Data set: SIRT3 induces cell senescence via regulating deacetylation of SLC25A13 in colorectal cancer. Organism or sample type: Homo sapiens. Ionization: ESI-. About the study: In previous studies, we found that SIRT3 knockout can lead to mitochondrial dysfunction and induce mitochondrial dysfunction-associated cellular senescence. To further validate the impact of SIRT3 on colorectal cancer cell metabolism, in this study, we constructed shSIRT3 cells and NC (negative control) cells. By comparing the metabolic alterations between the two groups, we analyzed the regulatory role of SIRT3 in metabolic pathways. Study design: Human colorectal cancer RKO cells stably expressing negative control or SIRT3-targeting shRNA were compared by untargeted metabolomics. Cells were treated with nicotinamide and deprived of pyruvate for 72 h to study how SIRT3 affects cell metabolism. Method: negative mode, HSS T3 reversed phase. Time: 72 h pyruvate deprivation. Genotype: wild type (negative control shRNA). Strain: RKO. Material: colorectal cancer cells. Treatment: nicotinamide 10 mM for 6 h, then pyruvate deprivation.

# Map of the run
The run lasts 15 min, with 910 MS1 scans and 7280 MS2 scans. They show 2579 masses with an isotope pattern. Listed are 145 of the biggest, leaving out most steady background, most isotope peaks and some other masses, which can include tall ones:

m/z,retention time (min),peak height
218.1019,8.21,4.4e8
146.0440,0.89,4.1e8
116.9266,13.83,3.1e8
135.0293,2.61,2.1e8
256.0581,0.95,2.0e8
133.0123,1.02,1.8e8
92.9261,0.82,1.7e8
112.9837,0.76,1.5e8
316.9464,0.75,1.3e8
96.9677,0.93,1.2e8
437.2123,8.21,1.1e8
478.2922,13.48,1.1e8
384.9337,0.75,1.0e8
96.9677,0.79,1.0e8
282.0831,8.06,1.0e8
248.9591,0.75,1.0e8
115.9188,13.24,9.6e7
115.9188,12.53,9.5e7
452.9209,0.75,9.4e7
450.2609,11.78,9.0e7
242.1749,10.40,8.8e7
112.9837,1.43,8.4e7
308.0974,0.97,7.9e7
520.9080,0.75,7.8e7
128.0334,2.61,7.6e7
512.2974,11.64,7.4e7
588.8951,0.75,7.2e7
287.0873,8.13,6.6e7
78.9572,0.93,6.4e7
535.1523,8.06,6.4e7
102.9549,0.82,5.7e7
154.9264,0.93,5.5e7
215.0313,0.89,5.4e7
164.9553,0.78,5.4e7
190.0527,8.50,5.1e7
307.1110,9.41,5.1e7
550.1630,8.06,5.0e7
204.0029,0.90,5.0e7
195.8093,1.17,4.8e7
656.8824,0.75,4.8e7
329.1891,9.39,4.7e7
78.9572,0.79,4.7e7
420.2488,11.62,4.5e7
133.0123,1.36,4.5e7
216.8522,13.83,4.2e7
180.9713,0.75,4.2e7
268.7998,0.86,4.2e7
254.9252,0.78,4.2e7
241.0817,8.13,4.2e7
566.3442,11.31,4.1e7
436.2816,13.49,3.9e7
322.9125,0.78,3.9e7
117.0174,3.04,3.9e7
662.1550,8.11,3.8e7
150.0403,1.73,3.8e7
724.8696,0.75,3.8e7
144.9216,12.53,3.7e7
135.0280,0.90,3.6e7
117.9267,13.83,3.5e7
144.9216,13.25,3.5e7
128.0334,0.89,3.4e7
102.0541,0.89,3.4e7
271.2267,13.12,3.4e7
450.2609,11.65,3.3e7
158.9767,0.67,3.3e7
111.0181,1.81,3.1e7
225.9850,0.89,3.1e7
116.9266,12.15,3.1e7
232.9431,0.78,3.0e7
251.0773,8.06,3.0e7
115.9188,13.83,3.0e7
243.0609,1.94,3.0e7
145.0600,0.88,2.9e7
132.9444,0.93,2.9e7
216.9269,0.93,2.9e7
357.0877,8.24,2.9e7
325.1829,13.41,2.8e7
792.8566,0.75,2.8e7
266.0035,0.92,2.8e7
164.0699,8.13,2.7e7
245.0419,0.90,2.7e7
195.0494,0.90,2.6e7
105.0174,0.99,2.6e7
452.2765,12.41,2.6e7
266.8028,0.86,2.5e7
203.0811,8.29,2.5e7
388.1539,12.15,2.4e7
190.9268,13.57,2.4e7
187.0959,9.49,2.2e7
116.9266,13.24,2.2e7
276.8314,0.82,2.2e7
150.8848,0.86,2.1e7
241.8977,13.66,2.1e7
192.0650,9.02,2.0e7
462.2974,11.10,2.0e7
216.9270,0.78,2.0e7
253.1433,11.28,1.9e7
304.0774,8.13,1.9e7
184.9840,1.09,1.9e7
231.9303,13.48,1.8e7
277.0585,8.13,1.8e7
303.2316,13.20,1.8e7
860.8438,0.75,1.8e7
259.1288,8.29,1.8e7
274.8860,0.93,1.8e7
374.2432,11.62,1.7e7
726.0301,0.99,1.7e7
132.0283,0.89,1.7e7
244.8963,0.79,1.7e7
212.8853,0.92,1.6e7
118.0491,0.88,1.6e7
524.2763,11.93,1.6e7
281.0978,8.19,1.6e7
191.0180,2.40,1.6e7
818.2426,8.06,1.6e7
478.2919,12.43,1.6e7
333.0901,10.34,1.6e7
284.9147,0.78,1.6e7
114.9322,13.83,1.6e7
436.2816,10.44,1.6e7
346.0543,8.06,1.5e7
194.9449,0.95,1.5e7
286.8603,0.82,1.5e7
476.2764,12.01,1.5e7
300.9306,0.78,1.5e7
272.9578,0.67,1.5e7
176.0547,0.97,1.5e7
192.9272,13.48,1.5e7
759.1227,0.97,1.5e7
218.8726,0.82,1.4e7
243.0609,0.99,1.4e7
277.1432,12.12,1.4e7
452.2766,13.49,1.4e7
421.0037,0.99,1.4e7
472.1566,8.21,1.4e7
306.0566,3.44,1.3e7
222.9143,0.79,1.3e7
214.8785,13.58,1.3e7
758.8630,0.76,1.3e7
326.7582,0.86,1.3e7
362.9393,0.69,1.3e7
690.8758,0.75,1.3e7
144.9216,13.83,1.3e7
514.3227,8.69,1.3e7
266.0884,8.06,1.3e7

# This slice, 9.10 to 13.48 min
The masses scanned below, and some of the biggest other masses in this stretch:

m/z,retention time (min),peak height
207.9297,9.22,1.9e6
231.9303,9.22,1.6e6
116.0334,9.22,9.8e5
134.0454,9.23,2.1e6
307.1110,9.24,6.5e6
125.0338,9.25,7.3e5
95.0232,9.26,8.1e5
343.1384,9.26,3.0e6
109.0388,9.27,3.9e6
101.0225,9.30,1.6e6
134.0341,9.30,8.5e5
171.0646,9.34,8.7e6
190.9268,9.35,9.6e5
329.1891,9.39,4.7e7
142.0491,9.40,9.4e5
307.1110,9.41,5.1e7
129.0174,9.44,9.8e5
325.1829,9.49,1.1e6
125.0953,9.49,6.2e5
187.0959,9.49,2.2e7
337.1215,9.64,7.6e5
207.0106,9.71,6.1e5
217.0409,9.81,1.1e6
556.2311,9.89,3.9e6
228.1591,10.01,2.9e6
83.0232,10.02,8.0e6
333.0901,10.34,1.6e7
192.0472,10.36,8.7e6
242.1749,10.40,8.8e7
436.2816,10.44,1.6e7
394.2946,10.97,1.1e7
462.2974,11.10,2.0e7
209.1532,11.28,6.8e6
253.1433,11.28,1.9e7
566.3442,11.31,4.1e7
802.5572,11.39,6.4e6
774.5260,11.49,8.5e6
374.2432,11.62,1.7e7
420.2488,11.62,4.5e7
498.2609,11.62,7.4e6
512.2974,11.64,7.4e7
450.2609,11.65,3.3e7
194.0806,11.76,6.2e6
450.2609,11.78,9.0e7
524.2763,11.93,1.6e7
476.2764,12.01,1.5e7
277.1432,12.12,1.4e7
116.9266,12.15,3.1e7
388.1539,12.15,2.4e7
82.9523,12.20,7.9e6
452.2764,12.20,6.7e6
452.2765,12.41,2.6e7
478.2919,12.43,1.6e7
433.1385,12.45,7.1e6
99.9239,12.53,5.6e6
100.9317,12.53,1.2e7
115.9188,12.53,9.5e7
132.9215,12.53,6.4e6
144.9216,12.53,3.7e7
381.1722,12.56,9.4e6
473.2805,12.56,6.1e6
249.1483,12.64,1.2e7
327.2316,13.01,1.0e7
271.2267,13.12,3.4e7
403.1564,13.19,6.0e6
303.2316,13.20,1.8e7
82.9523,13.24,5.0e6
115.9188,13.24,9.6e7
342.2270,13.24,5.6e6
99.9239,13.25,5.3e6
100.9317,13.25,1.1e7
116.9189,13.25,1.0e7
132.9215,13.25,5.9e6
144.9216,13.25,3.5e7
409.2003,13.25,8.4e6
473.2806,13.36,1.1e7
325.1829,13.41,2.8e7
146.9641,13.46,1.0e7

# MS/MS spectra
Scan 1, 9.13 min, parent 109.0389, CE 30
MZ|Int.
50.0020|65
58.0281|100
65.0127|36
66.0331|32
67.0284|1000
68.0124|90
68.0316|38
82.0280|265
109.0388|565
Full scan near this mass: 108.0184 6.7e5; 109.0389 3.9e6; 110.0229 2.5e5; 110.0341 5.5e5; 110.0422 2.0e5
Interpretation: Losses from the precursor: HCN to 82.0280, C2H2O to 67.0284.

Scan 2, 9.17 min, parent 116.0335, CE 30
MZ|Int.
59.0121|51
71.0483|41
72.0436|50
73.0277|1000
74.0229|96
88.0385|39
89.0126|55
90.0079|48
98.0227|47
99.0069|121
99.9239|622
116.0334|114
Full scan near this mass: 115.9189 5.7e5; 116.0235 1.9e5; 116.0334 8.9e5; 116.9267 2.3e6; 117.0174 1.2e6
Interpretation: Losses from the precursor: NH3 to 99.0069, HNCO to 73.0277.

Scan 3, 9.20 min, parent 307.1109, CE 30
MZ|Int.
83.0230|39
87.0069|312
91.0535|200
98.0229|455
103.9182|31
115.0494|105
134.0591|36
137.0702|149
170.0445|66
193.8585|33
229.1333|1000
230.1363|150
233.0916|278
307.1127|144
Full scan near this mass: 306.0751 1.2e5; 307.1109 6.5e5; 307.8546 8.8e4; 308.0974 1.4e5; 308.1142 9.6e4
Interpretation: [M-H]- of C15H20N2O3S; best candidate, uncertain: benzylpenilloic acid, CC1(C)SC(CNC(=O)Cc2ccccc2)NC1C(=O)O. (p = 0.69). Likely class: Carboxylic acids and derivatives. This scan alone may not settle the call.
Candidates for C15H20N2O3S [M-H]-, with the chance of each: benzylpenilloic acid, CC1(C)SC(CNC(=O)Cc2ccccc2)NC1C(=O)O, p=0.69 | not listed, p=0.31
Fragment ions: 137.0702 = C7H9N2O- | 229.1333 = C14H17N2O- (loss of CH2O2S) | 233.0916 = C12H13N2O3- (loss of C3H6S) | 307.1127 = C15H19N2O3S- (precursor)

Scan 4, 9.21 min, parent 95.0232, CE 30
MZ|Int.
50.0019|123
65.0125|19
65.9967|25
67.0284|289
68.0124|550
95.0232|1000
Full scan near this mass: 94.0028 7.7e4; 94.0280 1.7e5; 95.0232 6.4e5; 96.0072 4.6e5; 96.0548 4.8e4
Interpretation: Losses from the precursor: HCN to 68.0124, CO to 67.0284, CH3NO to 50.0019.

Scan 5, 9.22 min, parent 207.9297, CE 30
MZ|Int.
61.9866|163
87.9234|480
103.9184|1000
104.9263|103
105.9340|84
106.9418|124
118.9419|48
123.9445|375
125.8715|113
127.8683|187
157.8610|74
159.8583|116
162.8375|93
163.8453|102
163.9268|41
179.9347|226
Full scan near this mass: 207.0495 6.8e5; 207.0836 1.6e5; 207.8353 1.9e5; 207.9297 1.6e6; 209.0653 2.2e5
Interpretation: Likely inorganic or metal-containing ion. (p = 0.80)

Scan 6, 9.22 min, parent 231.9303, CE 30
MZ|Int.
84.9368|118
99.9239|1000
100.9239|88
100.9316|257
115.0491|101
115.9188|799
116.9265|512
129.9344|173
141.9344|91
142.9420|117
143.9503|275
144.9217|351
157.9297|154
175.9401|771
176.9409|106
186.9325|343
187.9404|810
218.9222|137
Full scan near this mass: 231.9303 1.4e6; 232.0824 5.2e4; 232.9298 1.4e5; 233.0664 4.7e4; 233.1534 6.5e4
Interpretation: Likely inorganic or metal-containing ion. (p = 0.80)

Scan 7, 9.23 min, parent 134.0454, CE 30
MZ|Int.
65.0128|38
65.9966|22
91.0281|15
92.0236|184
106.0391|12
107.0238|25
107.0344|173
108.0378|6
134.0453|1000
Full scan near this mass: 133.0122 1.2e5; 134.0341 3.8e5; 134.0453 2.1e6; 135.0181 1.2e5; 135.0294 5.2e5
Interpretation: Ion formula C4H8NO4-; adduct and structure open. May be an in-source fragment.

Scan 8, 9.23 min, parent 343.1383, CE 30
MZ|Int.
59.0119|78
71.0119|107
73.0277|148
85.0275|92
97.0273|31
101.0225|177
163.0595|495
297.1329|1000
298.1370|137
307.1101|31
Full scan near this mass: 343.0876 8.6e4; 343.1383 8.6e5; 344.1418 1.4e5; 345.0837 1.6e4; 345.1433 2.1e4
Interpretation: Ion formula C16H23O8-; adduct and structure open. This scan alone may not settle the call. (p = 0.96).
Fragment ions: 163.0595 = C6H11O5- | 297.1329 = C15H21O6- (loss of CH2O2)

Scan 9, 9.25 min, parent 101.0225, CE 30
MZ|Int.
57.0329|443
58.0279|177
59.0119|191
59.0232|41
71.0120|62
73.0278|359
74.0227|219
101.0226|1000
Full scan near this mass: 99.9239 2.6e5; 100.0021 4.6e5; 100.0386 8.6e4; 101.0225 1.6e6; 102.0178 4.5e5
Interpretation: Losses from the precursor: CO to 73.0278, CH2O to 71.0120, C2H2O to 59.0119, CO2 to 57.0329.

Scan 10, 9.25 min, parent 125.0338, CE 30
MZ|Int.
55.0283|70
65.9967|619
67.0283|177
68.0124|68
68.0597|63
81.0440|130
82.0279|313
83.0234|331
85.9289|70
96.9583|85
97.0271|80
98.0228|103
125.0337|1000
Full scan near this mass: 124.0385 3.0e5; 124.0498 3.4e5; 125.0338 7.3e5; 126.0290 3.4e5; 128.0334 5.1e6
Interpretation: Losses from the precursor: HCN to 98.0228, C2H2O to 83.0234, HNCO to 82.0279, CO2 to 81.0440.

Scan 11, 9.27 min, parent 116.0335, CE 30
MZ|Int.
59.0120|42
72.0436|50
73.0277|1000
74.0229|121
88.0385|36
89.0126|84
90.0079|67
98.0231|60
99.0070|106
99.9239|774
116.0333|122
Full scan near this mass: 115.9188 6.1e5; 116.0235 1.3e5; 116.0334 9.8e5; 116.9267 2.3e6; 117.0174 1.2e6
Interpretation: Losses from the precursor: NH3 to 99.0070, C2H2O to 74.0229, HNCO to 73.0277.

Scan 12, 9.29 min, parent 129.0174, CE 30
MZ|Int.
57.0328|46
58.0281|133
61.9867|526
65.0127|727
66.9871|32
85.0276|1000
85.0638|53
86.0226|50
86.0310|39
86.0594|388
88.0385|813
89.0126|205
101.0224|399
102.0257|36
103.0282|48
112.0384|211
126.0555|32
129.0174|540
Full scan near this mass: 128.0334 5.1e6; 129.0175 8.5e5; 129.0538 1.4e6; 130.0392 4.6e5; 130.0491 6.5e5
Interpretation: Losses from the precursor: CO to 101.0224, CO2 to 85.0276. The spectrum may be mixed.

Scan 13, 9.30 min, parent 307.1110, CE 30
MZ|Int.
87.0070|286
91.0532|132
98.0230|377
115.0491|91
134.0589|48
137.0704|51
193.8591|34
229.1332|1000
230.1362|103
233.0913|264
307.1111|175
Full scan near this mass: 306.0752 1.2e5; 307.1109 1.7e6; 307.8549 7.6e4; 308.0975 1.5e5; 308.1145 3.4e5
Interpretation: [M-H]- of C15H20N2O3S; best candidate, uncertain: benzylpenilloic acid, CC1(C)SC(CNC(=O)Cc2ccccc2)NC1C(=O)O. (p = 0.69). Likely class: Carboxylic acids and derivatives. This scan alone may not settle the call.
Candidates for C15H20N2O3S [M-H]-, with the chance of each: benzylpenilloic acid, CC1(C)SC(CNC(=O)Cc2ccccc2)NC1C(=O)O, p=0.69 | not listed, p=0.31
Fragment ions: 137.0704 = C7H9N2O- | 229.1332 = C14H17N2O- (loss of CH2O2S) | 233.0913 = C12H13N2O3- (loss of C3H6S) | 307.1111 = C15H19N2O3S- (precursor)

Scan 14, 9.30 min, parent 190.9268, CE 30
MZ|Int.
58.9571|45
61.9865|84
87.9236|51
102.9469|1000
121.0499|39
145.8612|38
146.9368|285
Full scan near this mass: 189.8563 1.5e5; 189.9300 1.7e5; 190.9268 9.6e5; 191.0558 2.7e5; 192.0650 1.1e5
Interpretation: Likely inorganic or metal-containing ion. (p = 0.80)

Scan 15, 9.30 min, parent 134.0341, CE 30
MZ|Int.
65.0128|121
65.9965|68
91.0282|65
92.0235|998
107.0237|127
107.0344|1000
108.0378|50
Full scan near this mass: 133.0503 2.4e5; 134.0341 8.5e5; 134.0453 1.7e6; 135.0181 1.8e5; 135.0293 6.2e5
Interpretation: Losses from the precursor: C2H2O to 92.0235. The spectrum may be mixed.

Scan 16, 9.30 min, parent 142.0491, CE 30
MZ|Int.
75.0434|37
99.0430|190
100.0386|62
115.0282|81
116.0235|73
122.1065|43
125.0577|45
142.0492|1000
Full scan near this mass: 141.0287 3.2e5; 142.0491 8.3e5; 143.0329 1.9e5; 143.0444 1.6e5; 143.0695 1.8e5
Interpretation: Losses from the precursor: C2H2O to 100.0386, HNCO to 99.0430.

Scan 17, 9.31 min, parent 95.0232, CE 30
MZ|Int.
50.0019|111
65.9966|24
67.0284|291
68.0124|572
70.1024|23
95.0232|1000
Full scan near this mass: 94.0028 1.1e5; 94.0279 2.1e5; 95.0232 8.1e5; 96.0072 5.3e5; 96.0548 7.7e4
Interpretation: Losses from the precursor: HCN to 68.0124, CO to 67.0284, CH3NO to 50.0019.

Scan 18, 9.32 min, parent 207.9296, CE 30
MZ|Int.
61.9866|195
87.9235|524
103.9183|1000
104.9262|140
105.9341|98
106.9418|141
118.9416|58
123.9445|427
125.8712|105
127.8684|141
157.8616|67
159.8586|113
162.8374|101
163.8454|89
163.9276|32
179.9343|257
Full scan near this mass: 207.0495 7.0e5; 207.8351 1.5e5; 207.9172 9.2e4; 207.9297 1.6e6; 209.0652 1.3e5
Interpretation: Likely inorganic or metal-containing ion. (p = 0.80)

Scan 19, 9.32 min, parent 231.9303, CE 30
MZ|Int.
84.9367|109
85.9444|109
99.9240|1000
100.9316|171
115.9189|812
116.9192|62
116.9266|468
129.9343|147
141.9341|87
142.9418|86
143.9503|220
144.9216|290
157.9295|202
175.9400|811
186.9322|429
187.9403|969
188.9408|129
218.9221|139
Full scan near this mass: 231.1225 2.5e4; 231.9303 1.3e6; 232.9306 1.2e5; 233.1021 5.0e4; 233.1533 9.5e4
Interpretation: Likely inorganic or metal-containing ion. (p = 0.80)

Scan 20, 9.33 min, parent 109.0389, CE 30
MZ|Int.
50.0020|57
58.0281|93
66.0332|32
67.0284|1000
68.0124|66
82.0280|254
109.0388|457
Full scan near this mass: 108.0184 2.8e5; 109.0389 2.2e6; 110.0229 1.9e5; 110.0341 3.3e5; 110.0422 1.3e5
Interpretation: Losses from the precursor: HCN to 82.0280, C2H2O to 67.0284.

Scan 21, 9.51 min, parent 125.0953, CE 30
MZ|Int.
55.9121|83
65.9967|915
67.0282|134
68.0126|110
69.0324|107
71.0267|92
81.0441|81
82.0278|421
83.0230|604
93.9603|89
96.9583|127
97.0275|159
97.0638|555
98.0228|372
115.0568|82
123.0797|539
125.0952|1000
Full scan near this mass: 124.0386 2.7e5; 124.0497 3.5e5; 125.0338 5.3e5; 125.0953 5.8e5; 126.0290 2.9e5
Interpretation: Losses from the precursor: C2H4 to 97.0638. The spectrum may be mixed.

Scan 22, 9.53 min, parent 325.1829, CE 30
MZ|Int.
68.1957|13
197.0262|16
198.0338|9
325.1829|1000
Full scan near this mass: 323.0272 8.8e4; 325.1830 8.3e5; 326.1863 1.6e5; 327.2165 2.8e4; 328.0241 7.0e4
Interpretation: Likely formula C18H30O3S ([M-H]-, ion C18H29O3S-). (p = 0.99). Likely class: Benzene and substituted derivatives.
Candidates for C18H30O3S [M-H]-, with the chance of each: 4-(2-methylundecan-2-yl)benzenesulfonic acid, CCCCCCCCCC(C)(C)c1ccc(S(=O)(=O)O)cc1, p=0.07 | 4-(2,4,4,6,6-pentamethylheptan-2-yl)benzenesulfonic acid, CC(C)(C)CC(C)(C)CC(C)(C)c1ccc(S(=O)(=O)O)cc1, p=0.04 | not listed, p=0.89
Fragment ions: 197.0262 = C9H9O3S- | 198.0338 = C9H10O3S-• | 325.1829 = C18H29O3S- (precursor)

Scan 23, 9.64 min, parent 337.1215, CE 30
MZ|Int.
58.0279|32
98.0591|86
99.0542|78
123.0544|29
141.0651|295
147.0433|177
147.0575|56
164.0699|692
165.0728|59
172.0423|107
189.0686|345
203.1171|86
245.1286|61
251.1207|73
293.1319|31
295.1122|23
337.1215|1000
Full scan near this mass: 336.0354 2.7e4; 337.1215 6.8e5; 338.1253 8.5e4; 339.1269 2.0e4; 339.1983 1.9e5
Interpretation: Ion formula C16H21N2O4S-; adduct and structure open. (p = 1.00). Likely class: Carboxylic acids and derivatives.
Fragment ions: 147.0433 = C9H7O2- | 164.0699 = C9H10NO2- | 172.0423 = C7H10NO2S- | 189.0686 = C7H13N2O2S- | 203.1171 = C12H15N2O- | 245.1286 = C14H17N2O2- (loss of C2H4O2S) | 251.1207 = C13H19N2OS- (loss of C3H2O3) | 293.1319 = C15H21N2O2S- (loss of CO2) | 337.1215 = C16H21N2O4S- (precursor)

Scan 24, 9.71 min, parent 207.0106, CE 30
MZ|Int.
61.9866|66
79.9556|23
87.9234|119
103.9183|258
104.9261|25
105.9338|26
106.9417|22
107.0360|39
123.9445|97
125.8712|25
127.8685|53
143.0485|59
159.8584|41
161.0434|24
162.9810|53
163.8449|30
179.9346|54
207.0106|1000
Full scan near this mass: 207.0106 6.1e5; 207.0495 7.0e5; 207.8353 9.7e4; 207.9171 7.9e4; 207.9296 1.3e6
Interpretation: Likely inorganic or metal-containing ion. (p = 0.65) The spectrum may be mixed.

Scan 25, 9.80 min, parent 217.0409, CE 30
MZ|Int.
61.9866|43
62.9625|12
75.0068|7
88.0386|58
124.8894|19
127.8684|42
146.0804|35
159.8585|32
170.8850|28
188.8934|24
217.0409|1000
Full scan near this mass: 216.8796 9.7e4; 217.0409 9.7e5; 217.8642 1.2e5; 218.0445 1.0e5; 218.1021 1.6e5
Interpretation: Likely inorganic or metal-containing ion. (p = 0.80)

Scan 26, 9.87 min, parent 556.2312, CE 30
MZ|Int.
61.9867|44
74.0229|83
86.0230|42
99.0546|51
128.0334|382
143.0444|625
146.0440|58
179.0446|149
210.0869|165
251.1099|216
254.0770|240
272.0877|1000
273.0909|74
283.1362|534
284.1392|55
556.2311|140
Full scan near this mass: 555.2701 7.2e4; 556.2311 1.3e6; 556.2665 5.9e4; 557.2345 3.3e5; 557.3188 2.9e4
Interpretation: Ion formula C25H38N3O9S-; adduct and structure open. (p = 0.97). Likely class: Carboxylic acids and derivatives.
Fragment ions: 143.0444 = C5H7N2O3- | 146.0440 = C5H8NO4- | 179.0446 = C8H7N2O3- | 210.0869 = C9H12N3O3- | 251.1099 = C14H19O2S- | 254.0770 = C10H12N3O5- | 272.0877 = C10H14N3O6- | 283.1362 = C15H23O3S- | 556.2311 = C25H38N3O9S- (precursor)

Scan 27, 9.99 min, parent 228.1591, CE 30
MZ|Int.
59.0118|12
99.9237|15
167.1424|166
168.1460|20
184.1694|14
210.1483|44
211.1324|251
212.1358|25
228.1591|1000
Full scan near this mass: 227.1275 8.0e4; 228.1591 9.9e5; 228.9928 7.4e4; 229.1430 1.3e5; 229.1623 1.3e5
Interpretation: Likely formula C12H23NO3 ([M-H]-, ion C12H22NO3-). (p = 0.99). Likely class: Fatty Acyls.
Candidates for C12H23NO3 [M-H]-, with the chance of each: 12-amino-12-oxododecanoic acid, NC(=O)CCCCCCCCCCC(=O)O (in silico), p=0.12 | not listed, p=0.88
Fragment ions: 167.1424 = C11H19O- (loss of CH3NO2) | 184.1694 = C11H22NO- (loss of CO2) | 210.1483 = C12H20NO2- (loss of H2O) | 211.1324 = C12H19O3- (loss of NH3) | 228.1591 = C12H22NO3- (precursor)

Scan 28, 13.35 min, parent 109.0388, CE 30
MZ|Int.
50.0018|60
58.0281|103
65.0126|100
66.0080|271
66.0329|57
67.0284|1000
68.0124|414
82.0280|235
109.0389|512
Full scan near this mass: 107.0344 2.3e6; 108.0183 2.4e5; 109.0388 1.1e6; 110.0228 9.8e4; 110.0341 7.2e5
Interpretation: Losses from the precursor: HCN to 82.0280, C2H2O to 67.0284.

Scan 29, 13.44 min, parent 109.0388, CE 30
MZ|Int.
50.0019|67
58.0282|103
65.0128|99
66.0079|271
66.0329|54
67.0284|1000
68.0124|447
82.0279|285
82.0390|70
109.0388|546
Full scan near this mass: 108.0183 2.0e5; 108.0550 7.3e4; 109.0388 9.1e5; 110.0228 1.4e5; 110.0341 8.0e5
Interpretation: Losses from the precursor: HCN to 82.0279, C2H2O to 67.0284.

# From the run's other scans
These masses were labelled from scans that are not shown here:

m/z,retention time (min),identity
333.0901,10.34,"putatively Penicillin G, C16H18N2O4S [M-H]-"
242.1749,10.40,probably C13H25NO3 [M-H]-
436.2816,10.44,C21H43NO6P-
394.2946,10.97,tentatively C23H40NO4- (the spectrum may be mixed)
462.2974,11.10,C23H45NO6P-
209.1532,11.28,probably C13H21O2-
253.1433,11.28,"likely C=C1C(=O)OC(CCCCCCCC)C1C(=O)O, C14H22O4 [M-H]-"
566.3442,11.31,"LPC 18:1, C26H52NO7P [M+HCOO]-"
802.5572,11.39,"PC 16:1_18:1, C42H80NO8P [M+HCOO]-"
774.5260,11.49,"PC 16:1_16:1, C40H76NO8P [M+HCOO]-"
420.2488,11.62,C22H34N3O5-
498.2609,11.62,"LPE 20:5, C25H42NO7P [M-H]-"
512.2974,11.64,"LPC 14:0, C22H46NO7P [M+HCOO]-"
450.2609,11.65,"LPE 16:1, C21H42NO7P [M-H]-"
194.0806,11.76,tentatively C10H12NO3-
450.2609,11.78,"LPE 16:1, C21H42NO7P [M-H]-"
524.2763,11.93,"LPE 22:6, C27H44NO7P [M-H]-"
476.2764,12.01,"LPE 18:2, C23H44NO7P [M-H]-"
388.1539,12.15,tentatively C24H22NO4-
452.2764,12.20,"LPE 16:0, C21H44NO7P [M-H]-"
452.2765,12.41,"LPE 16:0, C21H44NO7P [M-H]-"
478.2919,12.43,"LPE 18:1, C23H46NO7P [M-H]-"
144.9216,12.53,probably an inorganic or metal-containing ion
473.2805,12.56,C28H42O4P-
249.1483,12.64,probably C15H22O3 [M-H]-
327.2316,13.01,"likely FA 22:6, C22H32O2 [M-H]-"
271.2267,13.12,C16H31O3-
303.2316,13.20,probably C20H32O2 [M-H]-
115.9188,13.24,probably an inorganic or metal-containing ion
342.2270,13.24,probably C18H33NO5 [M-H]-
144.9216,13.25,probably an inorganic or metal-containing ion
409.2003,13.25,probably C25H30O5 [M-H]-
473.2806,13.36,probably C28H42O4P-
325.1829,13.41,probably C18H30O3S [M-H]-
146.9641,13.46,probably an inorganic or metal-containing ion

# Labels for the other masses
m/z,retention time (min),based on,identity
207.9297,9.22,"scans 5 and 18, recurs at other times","probably an inorganic or metal-containing ion (perhaps background, or a peak's tail)"
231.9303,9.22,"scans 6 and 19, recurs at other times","probably an inorganic or metal-containing ion (perhaps background, or a peak's tail)"
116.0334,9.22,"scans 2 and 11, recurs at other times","unassigned (perhaps background, or a peak's tail)"
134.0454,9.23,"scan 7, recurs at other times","probably C4H8NO4- (perhaps background, or a peak's tail)"
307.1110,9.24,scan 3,"tentatively benzylpenilloic acid, C15H20N2O3S [M-H]-"
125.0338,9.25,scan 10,unassigned
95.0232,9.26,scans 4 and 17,unassigned
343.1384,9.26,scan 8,probably C16H23O8-
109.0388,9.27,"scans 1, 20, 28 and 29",unassigned
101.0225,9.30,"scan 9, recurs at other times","unassigned (perhaps background, or a peak's tail)"
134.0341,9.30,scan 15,unassigned
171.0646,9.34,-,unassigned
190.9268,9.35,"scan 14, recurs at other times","probably an inorganic or metal-containing ion (perhaps background, or a peak's tail)"
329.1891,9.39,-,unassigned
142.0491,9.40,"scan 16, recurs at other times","unassigned (perhaps background, or a peak's tail)"
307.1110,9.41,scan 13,"tentatively benzylpenilloic acid, C15H20N2O3S [M-H]-"
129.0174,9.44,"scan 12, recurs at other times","unassigned (perhaps background, or a peak's tail)"
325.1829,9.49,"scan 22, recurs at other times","probably C18H30O3S [M-H]- (perhaps background, or a peak's tail)"
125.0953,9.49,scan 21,unassigned
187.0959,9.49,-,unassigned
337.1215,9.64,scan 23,C16H21N2O4S-
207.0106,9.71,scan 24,probably an inorganic or metal-containing ion
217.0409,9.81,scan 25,probably an inorganic or metal-containing ion
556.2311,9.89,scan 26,C25H38N3O9S-
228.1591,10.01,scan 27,probably C12H23NO3 [M-H]-
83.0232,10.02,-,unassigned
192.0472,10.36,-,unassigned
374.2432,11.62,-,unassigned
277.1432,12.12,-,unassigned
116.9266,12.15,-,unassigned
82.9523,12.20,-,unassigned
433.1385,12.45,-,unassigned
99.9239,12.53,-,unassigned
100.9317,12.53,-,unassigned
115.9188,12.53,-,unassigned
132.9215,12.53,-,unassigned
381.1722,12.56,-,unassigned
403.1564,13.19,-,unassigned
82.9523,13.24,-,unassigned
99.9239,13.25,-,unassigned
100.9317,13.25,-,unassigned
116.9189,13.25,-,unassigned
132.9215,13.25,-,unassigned